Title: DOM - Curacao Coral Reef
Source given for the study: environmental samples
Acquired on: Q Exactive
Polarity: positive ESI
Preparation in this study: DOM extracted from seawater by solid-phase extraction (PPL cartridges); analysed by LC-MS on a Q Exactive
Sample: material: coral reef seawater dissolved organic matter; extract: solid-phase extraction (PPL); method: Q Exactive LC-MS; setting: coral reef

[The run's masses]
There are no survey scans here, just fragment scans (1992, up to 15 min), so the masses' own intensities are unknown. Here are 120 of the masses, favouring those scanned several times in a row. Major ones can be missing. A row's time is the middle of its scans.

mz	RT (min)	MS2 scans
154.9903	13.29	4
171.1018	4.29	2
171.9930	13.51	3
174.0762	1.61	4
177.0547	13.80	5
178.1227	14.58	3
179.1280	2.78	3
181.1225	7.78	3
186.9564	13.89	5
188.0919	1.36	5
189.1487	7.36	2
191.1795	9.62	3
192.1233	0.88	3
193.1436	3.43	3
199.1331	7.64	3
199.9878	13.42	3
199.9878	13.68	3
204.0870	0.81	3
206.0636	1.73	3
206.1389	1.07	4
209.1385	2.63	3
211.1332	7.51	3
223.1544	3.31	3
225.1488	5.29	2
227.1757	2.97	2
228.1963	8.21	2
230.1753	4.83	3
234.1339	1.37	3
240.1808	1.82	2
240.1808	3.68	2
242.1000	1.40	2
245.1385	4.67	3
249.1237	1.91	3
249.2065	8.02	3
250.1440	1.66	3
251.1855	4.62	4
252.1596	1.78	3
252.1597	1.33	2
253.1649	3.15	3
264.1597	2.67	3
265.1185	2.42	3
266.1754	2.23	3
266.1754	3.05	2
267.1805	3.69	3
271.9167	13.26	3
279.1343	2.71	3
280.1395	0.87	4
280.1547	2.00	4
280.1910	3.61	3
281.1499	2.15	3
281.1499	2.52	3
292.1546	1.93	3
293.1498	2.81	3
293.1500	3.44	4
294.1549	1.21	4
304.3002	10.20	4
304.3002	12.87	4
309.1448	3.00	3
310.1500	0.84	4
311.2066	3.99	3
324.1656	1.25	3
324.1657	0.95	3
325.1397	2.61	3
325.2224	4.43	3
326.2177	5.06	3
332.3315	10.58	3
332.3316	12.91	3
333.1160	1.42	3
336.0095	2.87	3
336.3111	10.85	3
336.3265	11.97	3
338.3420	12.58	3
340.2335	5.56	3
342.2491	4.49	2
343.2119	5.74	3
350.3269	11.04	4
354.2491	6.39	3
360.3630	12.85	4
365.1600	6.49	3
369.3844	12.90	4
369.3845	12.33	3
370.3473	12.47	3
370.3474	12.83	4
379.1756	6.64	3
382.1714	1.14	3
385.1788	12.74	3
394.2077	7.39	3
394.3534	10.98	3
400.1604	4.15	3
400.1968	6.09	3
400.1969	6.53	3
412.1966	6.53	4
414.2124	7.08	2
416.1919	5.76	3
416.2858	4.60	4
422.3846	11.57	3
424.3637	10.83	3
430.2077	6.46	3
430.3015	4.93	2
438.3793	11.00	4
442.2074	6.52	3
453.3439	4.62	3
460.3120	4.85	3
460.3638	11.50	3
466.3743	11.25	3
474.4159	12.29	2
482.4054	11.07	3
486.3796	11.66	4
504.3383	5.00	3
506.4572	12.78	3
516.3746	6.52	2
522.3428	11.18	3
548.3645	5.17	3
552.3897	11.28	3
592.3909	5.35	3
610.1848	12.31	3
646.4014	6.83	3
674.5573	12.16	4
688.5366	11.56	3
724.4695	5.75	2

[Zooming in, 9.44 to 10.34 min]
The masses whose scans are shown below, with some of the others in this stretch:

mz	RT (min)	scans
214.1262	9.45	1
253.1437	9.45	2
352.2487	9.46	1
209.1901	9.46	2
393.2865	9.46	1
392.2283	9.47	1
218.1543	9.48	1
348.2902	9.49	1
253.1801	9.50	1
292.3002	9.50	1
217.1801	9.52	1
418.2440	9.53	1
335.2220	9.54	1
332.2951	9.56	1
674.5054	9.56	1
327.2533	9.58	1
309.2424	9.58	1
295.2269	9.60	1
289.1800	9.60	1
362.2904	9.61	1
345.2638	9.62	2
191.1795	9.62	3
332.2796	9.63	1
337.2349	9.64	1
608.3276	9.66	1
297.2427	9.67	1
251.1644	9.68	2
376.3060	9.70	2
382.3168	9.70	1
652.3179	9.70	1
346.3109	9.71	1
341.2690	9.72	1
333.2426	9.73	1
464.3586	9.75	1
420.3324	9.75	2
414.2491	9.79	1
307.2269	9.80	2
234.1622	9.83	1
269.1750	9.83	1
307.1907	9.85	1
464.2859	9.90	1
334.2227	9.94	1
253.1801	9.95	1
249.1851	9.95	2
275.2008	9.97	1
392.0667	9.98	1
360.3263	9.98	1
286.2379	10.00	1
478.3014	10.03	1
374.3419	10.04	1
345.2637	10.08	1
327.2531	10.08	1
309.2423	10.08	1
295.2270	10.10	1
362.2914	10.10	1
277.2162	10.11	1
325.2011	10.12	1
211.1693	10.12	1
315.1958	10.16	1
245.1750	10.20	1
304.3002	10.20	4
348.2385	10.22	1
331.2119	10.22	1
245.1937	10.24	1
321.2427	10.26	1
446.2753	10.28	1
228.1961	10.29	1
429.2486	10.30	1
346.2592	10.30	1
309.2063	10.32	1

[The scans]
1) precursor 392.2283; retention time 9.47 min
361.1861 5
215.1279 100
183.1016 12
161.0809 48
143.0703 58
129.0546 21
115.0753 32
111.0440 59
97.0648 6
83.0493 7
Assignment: Likely formula C18H30O8 ([M+NH4]+, ion C18H34NO8+). Confidence 1.00.
Chance of each structure for C18H30O8 [M+NH4]+: COC(=O)CCCCC(=O)OCCCCOC(=O)CCCCC(=O)OC (31%); not listed (69%)
Peak formulas, by exact mass: 83.0493 C5H7O+; 97.0648 C6H9O+; 111.0440 C6H7O2+; 115.0753 C6H11O2+; 129.0546 C6H9O3+; 143.0703 C7H11O3+; 161.0809 C7H13O4+; 183.1016 C10H15O3+; 215.1279 C11H19O4+ loss of C7H15NO4; 361.1861 C17H29O8+ loss of CH5N

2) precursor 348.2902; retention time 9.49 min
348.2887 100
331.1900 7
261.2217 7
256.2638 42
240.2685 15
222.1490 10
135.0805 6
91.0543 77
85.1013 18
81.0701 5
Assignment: Ion formula probably C22H38NO2+. Confidence 0.78.
Peak formulas, by exact mass: 81.0701 C6H9+; 85.1013 C6H13+; 91.0543 C7H7+; 135.0805 C9H11O+; 222.1490 C13H20NO2+ loss of C9H18; 240.2685 C16H34N+ loss of C6H4O2; 256.2638 C16H34NO+ loss of C6H4O; 261.2217 C18H29O+ loss of C4H9NO; 348.2887 C22H38NO2+ (precursor)

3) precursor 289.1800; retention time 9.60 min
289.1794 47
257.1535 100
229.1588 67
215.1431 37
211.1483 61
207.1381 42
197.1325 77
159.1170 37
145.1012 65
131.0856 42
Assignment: Ion formula C18H25O3+; adduct and structure open. Confidence 1.00.
Peak formulas, by exact mass: 131.0856 C10H11+ loss of C8H14O3; 145.1012 C11H13+ loss of C7H12O3; 159.1170 C12H15+ loss of C6H10O3; 197.1325 C15H17+ loss of C3H8O3; 207.1381 C13H19O2+ loss of C5H6O; 211.1483 C16H19+ loss of C2H6O3; 215.1431 C15H19O+ loss of C3H6O2; 229.1588 C16H21O+ loss of C2H4O2; 257.1535 C17H21O2+ loss of CH4O; 289.1794 C18H25O3+ (precursor)

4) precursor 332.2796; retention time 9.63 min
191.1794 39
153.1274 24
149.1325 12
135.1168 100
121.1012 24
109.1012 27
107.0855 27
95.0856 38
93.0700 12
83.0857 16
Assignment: Likely formula C18H34O4 ([M+NH4]+, ion C18H38NO4+). Confidence 0.89.
Chance of each structure for C18H34O4 [M+NH4]+: CC(C)CC(C)(C#CC(C)(CC(C)C)OCCO)OCCO (29%); not listed (71%)
Peak formulas, by exact mass: 83.0857 C6H11+; 93.0700 C7H9+; 95.0856 C7H11+; 107.0855 C8H11+; 109.1012 C8H13+; 121.1012 C9H13+; 135.1168 C10H15+; 149.1325 C11H17+; 153.1274 C10H17O+

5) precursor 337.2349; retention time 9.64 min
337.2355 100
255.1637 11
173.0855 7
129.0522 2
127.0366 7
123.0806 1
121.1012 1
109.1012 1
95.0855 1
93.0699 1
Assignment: Elutes with scan 4, and together they fit one molecule, C18H34O4, as [M+NH4]+ there and [M+Na]+ here. So this ion is probably C18H34NaO4+.
Peak formulas, by exact mass: 93.0699 C7H9+; 95.0855 C7H11+; 109.1012 C8H13+; 121.1012 C9H13+; 123.0806 C8H11O+; 127.0366 C4H8NaO3+; 129.0522 C4H10NaO3+; 337.2355 C18H34NaO4+ (precursor)

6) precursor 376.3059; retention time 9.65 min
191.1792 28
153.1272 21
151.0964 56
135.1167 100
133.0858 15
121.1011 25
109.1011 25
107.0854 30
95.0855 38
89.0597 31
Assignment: Likely formula C20H38O5 ([M+NH4]+, ion C20H42NO5+). Confidence 0.89.
Peak formulas, by exact mass: 95.0855 C7H11+; 107.0854 C8H11+; 109.1011 C8H13+; 121.1011 C9H13+; 135.1167 C10H15+; 151.0964 C6H15O4+; 153.1272 C10H17O+; 191.1792 C14H23+

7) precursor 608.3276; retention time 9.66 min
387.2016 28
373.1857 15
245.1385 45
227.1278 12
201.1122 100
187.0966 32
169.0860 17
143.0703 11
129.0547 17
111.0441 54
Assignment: Likely formula C28H46O13 ([M+NH4]+, ion C28H50NO13+). Confidence 0.99.
Peak formulas, by exact mass: 111.0441 C6H7O2+; 129.0547 C6H9O3+; 143.0703 C7H11O3+; 169.0860 C9H13O3+; 187.0966 C9H15O4+; 201.1122 C10H17O4+; 227.1278 C12H19O4+; 245.1385 C12H21O5+; 373.1857 C18H29O8+; 387.2016 C19H31O8+

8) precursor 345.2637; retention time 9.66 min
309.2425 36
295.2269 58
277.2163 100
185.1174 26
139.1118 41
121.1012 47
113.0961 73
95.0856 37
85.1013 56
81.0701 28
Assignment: A weak lead: FA 18:1;O3 methyl ester, C19H36O5, [M+H]+. Confidence 0.54.
Peak formulas, by exact mass: 81.0701 C6H9+; 85.1013 C6H13+; 95.0856 C7H11+; 113.0961 C7H13O+; 121.1012 C9H13+; 139.1118 C9H15O+; 185.1174 C10H17O3+ loss of C9H20O2; 277.2163 C18H29O2+; 295.2269 C18H31O3+; 309.2425 C19H33O3+ loss of 2 H2O

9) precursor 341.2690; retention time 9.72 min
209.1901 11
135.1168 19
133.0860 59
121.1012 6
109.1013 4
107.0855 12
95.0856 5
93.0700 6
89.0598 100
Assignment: Elutes with scan 6, and the two masses fit one molecule, C20H38O5, as [M+NH4]+ there and [M+H-H2O]+ here. The ion is then C20H37O4+.
Peak formulas, by exact mass: 93.0700 C7H9+; 95.0856 C7H11+; 107.0855 C8H11+; 109.1013 C8H13+; 121.1012 C9H13+; 135.1168 C10H15+; 209.1901 C14H25O+ loss of C6H12O3

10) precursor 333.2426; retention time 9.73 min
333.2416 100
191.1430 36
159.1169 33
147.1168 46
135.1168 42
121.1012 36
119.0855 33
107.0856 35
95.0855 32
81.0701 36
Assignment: Ion formula C21H33O3+; adduct and structure open. Confidence 1.00.
Chance of each structure for C21H32O3 [M+H]+: 5beta-dihydrodeoxycorticosterone, CC12CCC(=O)CC1CCC1C2CCC2(C)C(C(=O)CO)CCC12 (11%); Alfaxalone, CC(=O)C1CCC2C3CCC4CC(O)CCC4(C)C3C(=O)CC12C (5%); not listed (84%)
Peak formulas, by exact mass: 81.0701 C6H9+; 95.0855 C7H11+; 107.0856 C8H11+; 119.0855 C9H11+; 121.1012 C9H13+; 135.1168 C10H15+ loss of C11H18O3; 147.1168 C11H15+ loss of C10H18O3; 159.1169 C12H15+ loss of C9H18O3; 191.1430 C13H19O+ loss of C8H14O2; 333.2416 C21H33O3+ (precursor)

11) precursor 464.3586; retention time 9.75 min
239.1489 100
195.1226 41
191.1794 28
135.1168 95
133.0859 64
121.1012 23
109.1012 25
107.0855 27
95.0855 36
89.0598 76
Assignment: Likely formula C24H46O7 ([M+NH4]+, ion C24H50NO7+). A better scan would help confirm this. Confidence 0.80.
Peak formulas, by exact mass: 95.0855 C7H11+; 107.0855 C8H11+; 109.1012 C8H13+; 121.1012 C9H13+; 135.1168 C10H15+; 191.1794 C14H23+; 195.1226 C8H19O5+; 239.1489 C10H23O6+

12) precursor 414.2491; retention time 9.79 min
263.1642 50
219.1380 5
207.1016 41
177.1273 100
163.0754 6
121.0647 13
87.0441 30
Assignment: Ion formula C21H36NO7+; adduct and structure open. Confidence 0.95. Likely class: Benzene and substituted derivatives.
Peak formulas, by exact mass: 87.0441 C4H7O2+; 121.0647 C8H9O+; 163.0754 C10H11O2+; 177.1273 C12H17O+; 207.1016 C12H15O3+; 219.1380 C14H19O2+ loss of C7H17NO5; 263.1642 C16H23O3+ loss of C5H13NO4

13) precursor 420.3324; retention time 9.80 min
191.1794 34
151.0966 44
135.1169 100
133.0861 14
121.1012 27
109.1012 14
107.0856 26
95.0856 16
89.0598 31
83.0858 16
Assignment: Likely formula C22H42O6 ([M+NH4]+, ion C22H46NO6+). Confidence 0.88.
Peak formulas, by exact mass: 83.0858 C6H11+; 95.0856 C7H11+; 107.0856 C8H11+; 109.1012 C8H13+; 121.1012 C9H13+; 135.1169 C10H15+; 151.0966 C6H15O4+; 191.1794 C14H23+

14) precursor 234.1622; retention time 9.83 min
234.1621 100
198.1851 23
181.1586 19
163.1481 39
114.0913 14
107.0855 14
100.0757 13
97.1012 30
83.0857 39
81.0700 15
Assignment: Tentatively 12-chlorododecanamide, NC(=O)CCCCCCCCCCCCl or a related isomer (C12H24ClNO, [M+H]+). Confidence 0.68.
Peak formulas, by exact mass: 81.0700 C6H9+; 83.0857 C6H11+ loss of C6H14ClNO; 97.1012 C7H13+ loss of C5H12ClNO; 100.0757 C5H10NO+ loss of C7H15Cl; 107.0855 C8H11+; 114.0913 C6H12NO+ loss of C6H13Cl; 198.1851 C12H24NO+ loss of HCl; 234.1621 C12H25ClNO+ (precursor)

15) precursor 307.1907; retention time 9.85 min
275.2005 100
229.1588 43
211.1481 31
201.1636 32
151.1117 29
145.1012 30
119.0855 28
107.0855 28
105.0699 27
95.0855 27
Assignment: Ion formula C18H27O4+; adduct and structure open. Confidence 1.00.
Peak formulas, by exact mass: 95.0855 C7H11+; 105.0699 C8H9+; 107.0855 C8H11+; 119.0855 C9H11+ loss of C9H16O4; 145.1012 C11H13+ loss of C7H14O4; 151.1117 C10H15O+ loss of C8H12O3; 201.1636 C15H21+ loss of C3H6O4; 211.1481 C16H19+; 229.1588 C16H21O+ loss of C2H6O3

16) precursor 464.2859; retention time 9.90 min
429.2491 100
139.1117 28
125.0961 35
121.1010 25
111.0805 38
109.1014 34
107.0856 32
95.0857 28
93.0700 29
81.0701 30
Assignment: Ion formula probably C22H42NO9+.
Peak formulas, by exact mass: 81.0701 C6H9+; 93.0700 C7H9+; 95.0857 C7H11+; 107.0856 C8H11+; 109.1014 C8H13+; 111.0805 C7H11O+; 121.1010 C9H13+; 125.0961 C8H13O+; 139.1117 C9H15O+; 429.2491 C22H37O8+ loss of H2O + NH3

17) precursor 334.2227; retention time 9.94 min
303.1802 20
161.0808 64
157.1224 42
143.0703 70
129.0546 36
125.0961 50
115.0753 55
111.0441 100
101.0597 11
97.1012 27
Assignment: Ion formula C16H32NO6+; adduct and structure open. Confidence 1.00.
Peak formulas, by exact mass: 97.1012 C7H13+; 101.0597 C5H9O2+; 111.0441 C6H7O2+; 115.0753 C6H11O2+; 125.0961 C8H13O+; 129.0546 C6H9O3+; 143.0703 C7H11O3+ loss of C9H21NO3; 157.1224 C9H17O2+ loss of C7H15NO4; 161.0808 C7H13O4+ loss of C9H19NO2; 303.1802 C15H27O6+ loss of CH5N

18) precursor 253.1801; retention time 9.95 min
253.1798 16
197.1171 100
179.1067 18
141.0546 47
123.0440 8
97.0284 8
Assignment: Likely formula C15H24O3 ([M+H]+, ion C15H25O3+). Confidence 0.93.
Chance of each structure for C15H24O3 [M+H]+: 5,7-ditert-butyl-8-oxabicyclo[3.2.1]octane-3,6-dione, CC(C)(C)C1C(=O)C2(C(C)(C)C)CC(=O)CC1O2 (9%); CC(C)(C)CC(=O)C=CC=CC(=O)OC(C)(C)C (in silico) (4%); not listed (87%)
Peak formulas, by exact mass: 97.0284 C5H5O2+ loss of C10H20O; 123.0440 C7H7O2+ loss of C8H18O; 141.0546 C7H9O3+ loss of C8H16; 179.1067 C11H15O2+ loss of C4H10O; 197.1171 C11H17O3+ loss of C4H8; 253.1798 C15H25O3+ (precursor)

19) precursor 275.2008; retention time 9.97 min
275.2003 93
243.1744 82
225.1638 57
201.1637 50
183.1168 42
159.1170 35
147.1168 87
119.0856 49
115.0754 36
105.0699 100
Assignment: Ion formula C18H27O2+; adduct and structure open. Confidence 1.00.
Peak formulas, by exact mass: 105.0699 C8H9+ loss of C10H18O2; 115.0754 C6H11O2+ loss of C12H16; 119.0856 C9H11+ loss of C9H16O2; 147.1168 C11H15+ loss of C7H12O2; 159.1170 C12H15+ loss of C6H12O2; 201.1637 C15H21+ loss of C3H6O2; 225.1638 C17H21+; 243.1744 C17H23O+ loss of CH4O; 275.2003 C18H27O2+ (precursor)

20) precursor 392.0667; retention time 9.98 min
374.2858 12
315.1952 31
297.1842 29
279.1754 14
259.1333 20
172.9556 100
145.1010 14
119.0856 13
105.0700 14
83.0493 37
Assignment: By mass alone: 145.1010 C11H13+, 119.0856 C9H11+, 105.0700 C8H9+, 83.0493 C5H7O+. No confident formula. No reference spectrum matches.

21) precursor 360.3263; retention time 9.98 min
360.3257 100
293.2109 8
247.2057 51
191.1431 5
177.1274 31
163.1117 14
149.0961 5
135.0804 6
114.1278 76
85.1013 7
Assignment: Likely formula C24H41NO ([M+H]+, ion C24H42NO+). Confidence 0.79.
Peak formulas, by exact mass: 85.1013 C6H13+; 114.1278 C7H16N+; 135.0804 C9H11O+; 149.0961 C10H13O+; 163.1117 C11H15O+ loss of C13H27N; 177.1274 C12H17O+ loss of C12H25N; 191.1431 C13H19O+ loss of C11H23N; 247.2057 C17H27O+ loss of C7H15N; 360.3257 C24H42NO+ (precursor)

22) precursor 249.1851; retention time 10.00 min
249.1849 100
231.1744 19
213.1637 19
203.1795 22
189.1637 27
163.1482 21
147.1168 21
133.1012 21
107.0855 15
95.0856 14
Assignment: Ion formula C16H25O2+; adduct and structure open. Confidence 1.00.
Peak formulas, by exact mass: 95.0856 C7H11+ loss of C9H14O2; 107.0855 C8H11+ loss of C8H14O2; 133.1012 C10H13+ loss of C6H12O2; 147.1168 C11H15+ loss of C5H10O2; 163.1482 C12H19+ loss of C4H6O2; 189.1637 C14H21+ loss of C2H4O2; 203.1795 C15H23+ loss of CH2O2; 213.1637 C16H21+ loss of 2 H2O; 231.1744 C16H23O+ loss of H2O; 249.1849 C16H25O2+ (precursor)

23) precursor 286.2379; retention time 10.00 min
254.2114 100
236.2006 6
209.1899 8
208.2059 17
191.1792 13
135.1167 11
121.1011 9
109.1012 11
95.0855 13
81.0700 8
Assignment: Likely formula C16H31NO3 ([M+H]+, ion C16H32NO3+). Confidence 0.99.
Peak formulas, by exact mass: 81.0700 C6H9+; 95.0855 C7H11+ loss of C9H21NO3; 109.1012 C8H13+ loss of C8H19NO3; 121.1011 C9H13+; 135.1167 C10H15+; 191.1792 C14H23+; 208.2059 C14H26N+ loss of C2H6O3; 209.1899 C14H25O+ loss of C2H7NO2; 236.2006 C15H26NO+; 254.2114 C15H28NO2+ loss of CH4O

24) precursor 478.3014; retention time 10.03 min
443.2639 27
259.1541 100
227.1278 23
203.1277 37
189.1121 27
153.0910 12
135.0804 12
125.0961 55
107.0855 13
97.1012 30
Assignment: Ion formula probably C23H44NO9+.
Peak formulas, by exact mass: 97.1012 C7H13+; 107.0855 C8H11+; 125.0961 C8H13O+; 135.0804 C9H11O+; 153.0910 C9H13O2+; 189.1121 C9H17O4+; 203.1277 C10H19O4+; 227.1278 C12H19O4+; 259.1541 C13H23O5+; 443.2639 C23H39O8+ loss of H2O + NH3

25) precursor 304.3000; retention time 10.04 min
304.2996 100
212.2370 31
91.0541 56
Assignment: Benzododecinium, CCCCCCCCCCCC[N+](C)(C)Cc1ccccc1 or a close isomer (C21H38N, [M]+). Confidence 0.97. Likely class: Benzene and substituted derivatives.
Peak formulas, by exact mass: 91.0541 C7H7+; 212.2370 C14H30N+ loss of C7H8; 304.2996 C21H38N+ (precursor)

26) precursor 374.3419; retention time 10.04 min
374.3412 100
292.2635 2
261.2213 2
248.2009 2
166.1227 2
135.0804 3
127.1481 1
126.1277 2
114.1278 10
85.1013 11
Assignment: Likely formula C25H43NO ([M+H]+, ion C25H44NO+). Confidence 0.94. Likely class: Benzene and substituted derivatives.
Peak formulas, by exact mass: 85.1013 C6H13+; 114.1278 C7H16N+; 126.1277 C8H16N+; 127.1481 C9H19+; 135.0804 C9H11O+; 166.1227 C10H16NO+; 248.2009 C16H26NO+ loss of C9H18; 261.2213 C18H29O+ loss of C7H15N; 292.2635 C19H34NO+ loss of C6H10; 374.3412 C25H44NO+ (precursor)

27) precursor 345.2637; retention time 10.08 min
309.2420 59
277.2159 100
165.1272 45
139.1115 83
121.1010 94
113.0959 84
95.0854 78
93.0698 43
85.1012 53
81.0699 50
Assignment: A weak lead: FA 18:1;O3 methyl ester, C19H36O5, [M+H]+. Confidence 0.54.
Peak formulas, by exact mass: 81.0699 C6H9+; 85.1012 C6H13+; 93.0698 C7H9+; 95.0854 C7H11+; 113.0959 C7H13O+; 121.1010 C9H13+; 139.1115 C9H15O+; 165.1272 C11H17O+; 277.2159 C18H29O2+; 309.2420 C19H33O3+ loss of 2 H2O

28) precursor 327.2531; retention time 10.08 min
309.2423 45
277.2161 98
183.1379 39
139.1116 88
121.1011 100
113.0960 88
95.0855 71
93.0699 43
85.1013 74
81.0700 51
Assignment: Comes out with scan 27, and together they fit one molecule, C19H36O5, as [M+H]+ there and [M+H-H2O]+ here. That would make the ion C19H35O4+.
Peak formulas, by exact mass: 81.0700 C6H9+; 85.1013 C6H13+; 93.0699 C7H9+; 95.0855 C7H11+; 113.0960 C7H13O+; 121.1011 C9H13+; 139.1116 C9H15O+ loss of C10H20O3; 183.1379 C11H19O2+ loss of C8H16O2; 277.2161 C18H29O2+; 309.2423 C19H33O3+ loss of H2O

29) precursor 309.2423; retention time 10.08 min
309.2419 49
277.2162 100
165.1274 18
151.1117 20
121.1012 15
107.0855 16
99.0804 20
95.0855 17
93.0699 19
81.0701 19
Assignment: Elutes with scan 27, and together they fit one molecule, C19H36O5, as [M+H]+ there and [M+H-2H2O]+ here. So this ion is probably C19H33O3+.
Peak formulas, by exact mass: 81.0701 C6H9+; 93.0699 C7H9+; 95.0855 C7H11+; 99.0804 C6H11O+; 107.0855 C8H11+; 121.1012 C9H13+ loss of C10H20O3; 151.1117 C10H15O+ loss of C9H18O2; 165.1274 C11H17O+ loss of C8H16O2; 277.2162 C18H29O2+ loss of CH4O; 309.2419 C19H33O3+ (precursor)

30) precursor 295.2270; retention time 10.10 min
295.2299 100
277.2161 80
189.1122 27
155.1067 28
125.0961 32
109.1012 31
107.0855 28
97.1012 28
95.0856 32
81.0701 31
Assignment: Tentative: FA 18:3;O (C18H30O3, [M+H]+).
Peak formulas, by exact mass: 81.0701 C6H9+; 95.0856 C7H11+; 97.1012 C7H13+ loss of C11H18O3; 107.0855 C8H11+ loss of C10H20O3; 109.1012 C8H13+ loss of C10H18O3; 125.0961 C8H13O+ loss of C10H18O2; 277.2161 C18H29O2+ loss of H2O; 295.2299 C18H31O3+ (precursor)

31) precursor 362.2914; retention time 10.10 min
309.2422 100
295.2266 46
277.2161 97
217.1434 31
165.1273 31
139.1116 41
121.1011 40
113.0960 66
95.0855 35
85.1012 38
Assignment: Comes out with scan 27, and together they fit one molecule, C19H36O5, as [M+H]+ there and [M+NH4]+ here. From this scan alone: By mass alone: 139.1116 C9H15O+, 121.1011 C9H13+, 113.0960 C7H13O+, 95.0855 C7H11+, 85.1012 C6H13+. Ranked ion formulas (unconfirmed): C19H40NO5+, score 0.41. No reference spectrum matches.

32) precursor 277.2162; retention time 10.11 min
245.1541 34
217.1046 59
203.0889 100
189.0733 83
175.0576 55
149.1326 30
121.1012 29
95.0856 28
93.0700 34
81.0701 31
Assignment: Comes out with scan 30, and together they fit one molecule, C18H30O3, as [M+H]+ there and [M+H-H2O]+ here. So this ion is probably C18H29O2+.
Peak formulas, by exact mass: 81.0701 C6H9+ loss of C12H20O2; 93.0700 C7H9+ loss of C11H20O2; 95.0856 C7H11+ loss of C11H18O2; 121.1012 C9H13+ loss of C9H16O2; 149.1326 C11H17+ loss of C7H12O2

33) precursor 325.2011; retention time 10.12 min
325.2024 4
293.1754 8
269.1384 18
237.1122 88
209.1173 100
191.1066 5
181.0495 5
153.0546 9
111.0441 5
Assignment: Ion formula probably C18H29O5+. Confidence 0.84.
Peak formulas, by exact mass: 111.0441 C6H7O2+; 153.0546 C8H9O3+ loss of C10H20O2; 181.0495 C9H9O4+ loss of C9H20O; 191.1066 C12H15O2+ loss of C6H14O3; 209.1173 C12H17O3+ loss of C6H12O2; 237.1122 C13H17O4+ loss of C5H12O; 269.1384 C14H21O5+ loss of C4H8; 293.1754 C17H25O4+ loss of CH4O; 325.2024 C18H29O5+ (precursor)

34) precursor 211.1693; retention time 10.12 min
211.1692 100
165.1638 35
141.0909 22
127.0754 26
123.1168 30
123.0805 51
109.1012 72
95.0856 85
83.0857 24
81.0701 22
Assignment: Likely formula C13H22O2 ([M+H]+, ion C13H23O2+). Confidence 0.99.
Peak formulas, by exact mass: 81.0701 C6H9+ loss of C7H14O2; 83.0857 C6H11+ loss of C7H12O2; 95.0856 C7H11+ loss of C6H12O2; 109.1012 C8H13+ loss of C5H10O2; 123.0805 C8H11O+ loss of C5H12O; 123.1168 C9H15+ loss of C4H8O2; 127.0754 C7H11O2+ loss of C6H12; 141.0909 C8H13O2+ loss of C5H10; 165.1638 C12H21+ loss of CH2O2; 211.1692 C13H23O2+ (precursor)

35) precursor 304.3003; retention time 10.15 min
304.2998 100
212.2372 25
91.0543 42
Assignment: Benzododecinium, CCCCCCCCCCCC[N+](C)(C)Cc1ccccc1 or a close isomer (C21H38N, [M]+). Confidence 0.97.
Peak formulas, by exact mass: 91.0543 C7H7+; 212.2372 C14H30N+ loss of C7H8; 304.2998 C21H38N+ (precursor)

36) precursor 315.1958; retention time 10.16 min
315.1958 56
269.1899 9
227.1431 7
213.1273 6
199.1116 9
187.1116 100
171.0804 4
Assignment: [M+H]+ of 1,4a-dimethyl-9-oxo-7-propan-2-yl-3,4,10,10a-tetrahydro-2H-phenanthrene-1-carboxylic acid (C20H26O3); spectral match. CC(C)c1ccc2c(c1)C(=O)CC1C(C)(C(=O)O)CCCC21C Isomers are not excluded.
Peak formulas, by exact mass: 171.0804 C12H11O+ loss of C8H16O2; 187.1116 C13H15O+ loss of C7H12O2; 199.1116 C14H15O+ loss of C6H12O2; 213.1273 C15H17O+ loss of C5H10O2; 227.1431 C16H19O+ loss of C4H8O2; 269.1899 C19H25O+ loss of CH2O2; 315.1958 C20H27O3+ (precursor)

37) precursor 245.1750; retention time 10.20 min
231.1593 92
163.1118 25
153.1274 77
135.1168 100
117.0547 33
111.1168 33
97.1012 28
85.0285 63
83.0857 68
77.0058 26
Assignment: Likely formula C13H24O4 ([M+H]+, ion C13H25O4+). Confidence 0.93.
Peak formulas, by exact mass: 83.0857 C6H11+ loss of C7H14O4; 85.0285 C4H5O2+ loss of C9H20O2; 97.1012 C7H13+ loss of C6H12O4; 111.1168 C8H15+ loss of C5H10O4; 117.0547 C5H9O3+ loss of C8H16O; 135.1168 C10H15+; 153.1274 C10H17O+ loss of C3H8O3; 163.1118 C11H15O+; 231.1593 C12H23O4+ loss of CH2

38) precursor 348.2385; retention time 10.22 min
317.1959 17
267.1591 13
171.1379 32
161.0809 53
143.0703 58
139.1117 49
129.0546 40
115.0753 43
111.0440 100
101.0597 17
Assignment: Ion formula C17H34NO6+; adduct and structure open. Confidence 1.00. Likely class: Fatty Acyls.
Peak formulas, by exact mass: 101.0597 C5H9O2+; 111.0440 C6H7O2+; 115.0753 C6H11O2+; 129.0546 C6H9O3+; 139.1117 C9H15O+; 143.0703 C7H11O3+; 161.0809 C7H13O4+ loss of C10H21NO2; 171.1379 C10H19O2+ loss of C7H15NO4; 267.1591 C15H23O4+; 317.1959 C16H29O6+ loss of CH5N

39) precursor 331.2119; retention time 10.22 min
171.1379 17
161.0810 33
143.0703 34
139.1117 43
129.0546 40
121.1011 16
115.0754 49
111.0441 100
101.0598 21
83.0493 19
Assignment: Likely formula C17H30O6 ([M+H]+, ion C17H31O6+). Confidence 0.99. Likely class: Fatty Acyls.
Peak formulas, by exact mass: 83.0493 C5H7O+; 101.0598 C5H9O2+; 111.0441 C6H7O2+; 115.0754 C6H11O2+; 121.1011 C9H13+; 129.0546 C6H9O3+; 139.1117 C9H15O+ loss of C8H16O5; 143.0703 C7H11O3+ loss of C10H20O3; 161.0810 C7H13O4+ loss of C10H18O2; 171.1379 C10H19O2+ loss of C7H12O4

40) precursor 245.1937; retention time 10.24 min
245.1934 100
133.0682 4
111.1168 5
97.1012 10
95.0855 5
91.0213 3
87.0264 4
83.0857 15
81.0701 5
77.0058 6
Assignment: Likely formula C14H28OS ([M+H]+, ion C14H29OS+). Confidence 0.90.
Peak formulas, by exact mass: 77.0058 C2H5OS+ loss of C12H24; 81.0701 C6H9+; 83.0857 C6H11+ loss of C8H18OS; 87.0264 C4H7S+ loss of C10H22O; 91.0213 C3H7OS+ loss of C11H22; 95.0855 C7H11+; 97.1012 C7H13+ loss of C7H16OS; 111.1168 C8H15+ loss of C6H14OS; 133.0682 C6H13OS+ loss of C8H16; 245.1934 C14H29OS+ (precursor)

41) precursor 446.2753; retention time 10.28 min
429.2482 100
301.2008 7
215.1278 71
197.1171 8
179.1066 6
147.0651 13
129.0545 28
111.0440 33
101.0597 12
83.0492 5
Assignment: Ion formula C22H40NO8+; adduct and structure open. Confidence 1.00.
Peak formulas, by exact mass: 83.0492 C5H7O+; 101.0597 C5H9O2+; 111.0440 C6H7O2+; 129.0545 C6H9O3+; 147.0651 C6H11O4+; 179.1066 C11H15O2+; 197.1171 C11H17O3+; 215.1278 C11H19O4+; 301.2008 C16H29O5+ loss of C6H11NO3; 429.2482 C22H37O8+ loss of NH3

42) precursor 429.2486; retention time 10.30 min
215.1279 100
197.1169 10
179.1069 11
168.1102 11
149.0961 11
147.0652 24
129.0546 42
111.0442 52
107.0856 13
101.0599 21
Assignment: Ion formula C22H37O8+; adduct and structure open. Confidence 0.99.
Peak formulas, by exact mass: 101.0599 C5H9O2+; 107.0856 C8H11+; 111.0442 C6H7O2+; 129.0546 C6H9O3+; 147.0652 C6H11O4+; 149.0961 C10H13O+; 179.1069 C11H15O2+; 197.1169 C11H17O3+; 215.1279 C11H19O4+

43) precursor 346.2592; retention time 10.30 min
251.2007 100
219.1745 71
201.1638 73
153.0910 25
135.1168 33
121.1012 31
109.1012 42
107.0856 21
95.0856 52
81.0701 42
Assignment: Ion formula C18H36NO5+; adduct and structure open. Confidence 1.00.
Peak formulas, by exact mass: 81.0701 C6H9+; 95.0856 C7H11+; 107.0856 C8H11+; 109.1012 C8H13+; 121.1012 C9H13+; 135.1168 C10H15+; 153.0910 C9H13O2+; 201.1638 C15H21+; 219.1745 C15H23O+; 251.2007 C16H27O2+

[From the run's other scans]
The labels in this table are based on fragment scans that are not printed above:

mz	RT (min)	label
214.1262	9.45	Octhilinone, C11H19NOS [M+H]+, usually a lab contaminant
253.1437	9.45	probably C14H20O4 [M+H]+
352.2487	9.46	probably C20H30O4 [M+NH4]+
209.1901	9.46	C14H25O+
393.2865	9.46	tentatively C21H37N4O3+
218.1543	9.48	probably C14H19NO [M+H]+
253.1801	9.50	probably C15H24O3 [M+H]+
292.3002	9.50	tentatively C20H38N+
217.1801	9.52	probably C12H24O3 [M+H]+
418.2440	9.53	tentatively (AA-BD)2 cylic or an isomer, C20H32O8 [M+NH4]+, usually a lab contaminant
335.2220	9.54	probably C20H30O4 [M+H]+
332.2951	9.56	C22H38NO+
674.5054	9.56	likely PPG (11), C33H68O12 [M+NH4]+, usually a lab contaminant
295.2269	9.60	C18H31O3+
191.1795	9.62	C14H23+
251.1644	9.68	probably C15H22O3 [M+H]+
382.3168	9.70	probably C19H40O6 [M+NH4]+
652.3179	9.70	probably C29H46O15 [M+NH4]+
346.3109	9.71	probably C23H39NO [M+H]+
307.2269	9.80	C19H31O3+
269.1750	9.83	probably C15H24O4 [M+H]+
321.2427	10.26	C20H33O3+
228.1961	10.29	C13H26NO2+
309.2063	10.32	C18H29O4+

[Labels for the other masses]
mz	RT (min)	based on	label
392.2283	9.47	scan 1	probably C18H30O8 [M+NH4]+
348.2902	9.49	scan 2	tentatively C22H38NO2+
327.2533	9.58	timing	probably [M+H-H2O]+ of the molecule that gives 345.2638 (tentatively FA 18:1;O3 methyl ester)
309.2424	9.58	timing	probably [M+H-2H2O]+ of the molecule that gives 345.2638 (tentatively FA 18:1;O3 methyl ester)
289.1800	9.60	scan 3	C18H25O3+
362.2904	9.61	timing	probably [M+NH4]+ of the molecule that gives 345.2638 (tentatively FA 18:1;O3 methyl ester)
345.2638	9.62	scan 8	tentatively FA 18:1;O3 methyl ester, C19H36O5 [M+H]+
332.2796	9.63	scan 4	probably C18H34O4 [M+NH4]+, in a PEG-type series, so probably a contaminant
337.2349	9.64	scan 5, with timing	probably [M+Na]+ of the molecule that gives 332.2796 (C18H34O4), in a PEG-type series, so probably a contaminant
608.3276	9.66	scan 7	probably C28H46O13 [M+NH4]+
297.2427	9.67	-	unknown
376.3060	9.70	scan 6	probably C20H38O5 [M+NH4]+, in a PEG-type series, so probably a contaminant
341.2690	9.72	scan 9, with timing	probably [M+H-H2O]+ of the molecule that gives 376.3060 (C20H38O5), in a PEG-type series, so probably a contaminant
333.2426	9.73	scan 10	C21H33O3+
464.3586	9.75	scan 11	probably C24H46O7 [M+NH4]+, in a PEG-type series, so probably a contaminant
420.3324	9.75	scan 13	probably C22H42O6 [M+NH4]+, in a PEG-type series, so probably a contaminant
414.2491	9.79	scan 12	C21H36NO7+
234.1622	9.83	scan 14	tentatively 12-chlorododecanamide or an isomer, C12H24ClNO [M+H]+
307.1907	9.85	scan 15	C18H27O4+
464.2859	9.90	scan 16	tentatively C22H42NO9+
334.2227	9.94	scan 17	C16H32NO6+
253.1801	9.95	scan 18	probably C15H24O3 [M+H]+
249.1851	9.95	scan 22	C16H25O2+
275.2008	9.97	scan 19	C18H27O2+
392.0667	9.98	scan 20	unknown
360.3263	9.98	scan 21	probably C24H41NO [M+H]+
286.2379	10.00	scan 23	probably C16H31NO3 [M+H]+
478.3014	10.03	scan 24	tentatively C23H44NO9+
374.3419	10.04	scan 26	probably C25H43NO [M+H]+
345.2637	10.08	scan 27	tentatively FA 18:1;O3 methyl ester, C19H36O5 [M+H]+
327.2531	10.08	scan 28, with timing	probably [M+H-H2O]+ of the molecule that gives 345.2637 (tentatively FA 18:1;O3 methyl ester)
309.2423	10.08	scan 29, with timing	probably [M+H-2H2O]+ of the molecule that gives 345.2637 (tentatively FA 18:1;O3 methyl ester)
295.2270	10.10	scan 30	tentatively FA 18:3;O or an isomer, C18H30O3 [M+H]+
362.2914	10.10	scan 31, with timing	probably [M+NH4]+ of the molecule that gives 345.2637 (tentatively FA 18:1;O3 methyl ester)
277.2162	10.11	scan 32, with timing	probably [M+H-H2O]+ of the molecule that gives 295.2270 (tentatively FA 18:3;O or an isomer)
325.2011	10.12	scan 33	tentatively C18H29O5+
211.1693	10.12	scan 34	probably C13H22O2 [M+H]+
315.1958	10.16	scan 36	putatively 1,4a-dimethyl-9-oxo-7-propan-2-yl-3,4,10,10a-tetrahydro-2H-phenanthrene-1-carboxylic acid, C20H26O3 [M+H]+
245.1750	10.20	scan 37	probably C13H24O4 [M+H]+
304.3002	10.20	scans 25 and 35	Benzododecinium or an isomer, C21H38N [M]+, usually a lab contaminant
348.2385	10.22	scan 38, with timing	probably [M+NH4]+ of the molecule that gives 331.2119 (C17H30O6)
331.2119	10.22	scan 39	probably C17H30O6 [M+H]+
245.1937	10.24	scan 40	probably C14H28OS [M+H]+
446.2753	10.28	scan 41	C22H40NO8+
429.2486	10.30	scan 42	C22H37O8+
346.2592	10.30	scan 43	C18H36NO5+

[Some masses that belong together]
- At 9.62 min, 4 masses probably come from one molecule, tentatively FA 18:1;O3 methyl ester (C19H36O5): 345.2638 [M+H]+, 362.2904 [M+NH4]+, 327.2533 [M+H-H2O]+ and 309.2424 [M+H-2H2O]+.
- At 9.63 min, 2 masses probably come from one molecule, C18H34O4, in a PEG-type series, so probably a contaminant: 332.2796 [M+NH4]+ and 337.2349 [M+Na]+.
- At 9.70 min, 2 masses probably come from one molecule, C20H38O5, in a PEG-type series, so probably a contaminant: 376.3060 [M+NH4]+ and 341.2690 [M+H-H2O]+.
- At 10.08 min, 4 masses probably come from one molecule, tentatively FA 18:1;O3 methyl ester (C19H36O5): 345.2637 [M+H]+, 362.2914 [M+NH4]+, 327.2531 [M+H-H2O]+ and 309.2423 [M+H-2H2O]+.
- At 10.10 min, 2 masses probably come from one molecule, tentatively FA 18:3;O or an isomer (C18H30O3): 295.2270 [M+H]+ and 277.2162 [M+H-H2O]+.
- At 10.22 min, 2 masses probably come from one molecule, C17H30O6: 331.2119 [M+H]+ and 348.2385 [M+NH4]+.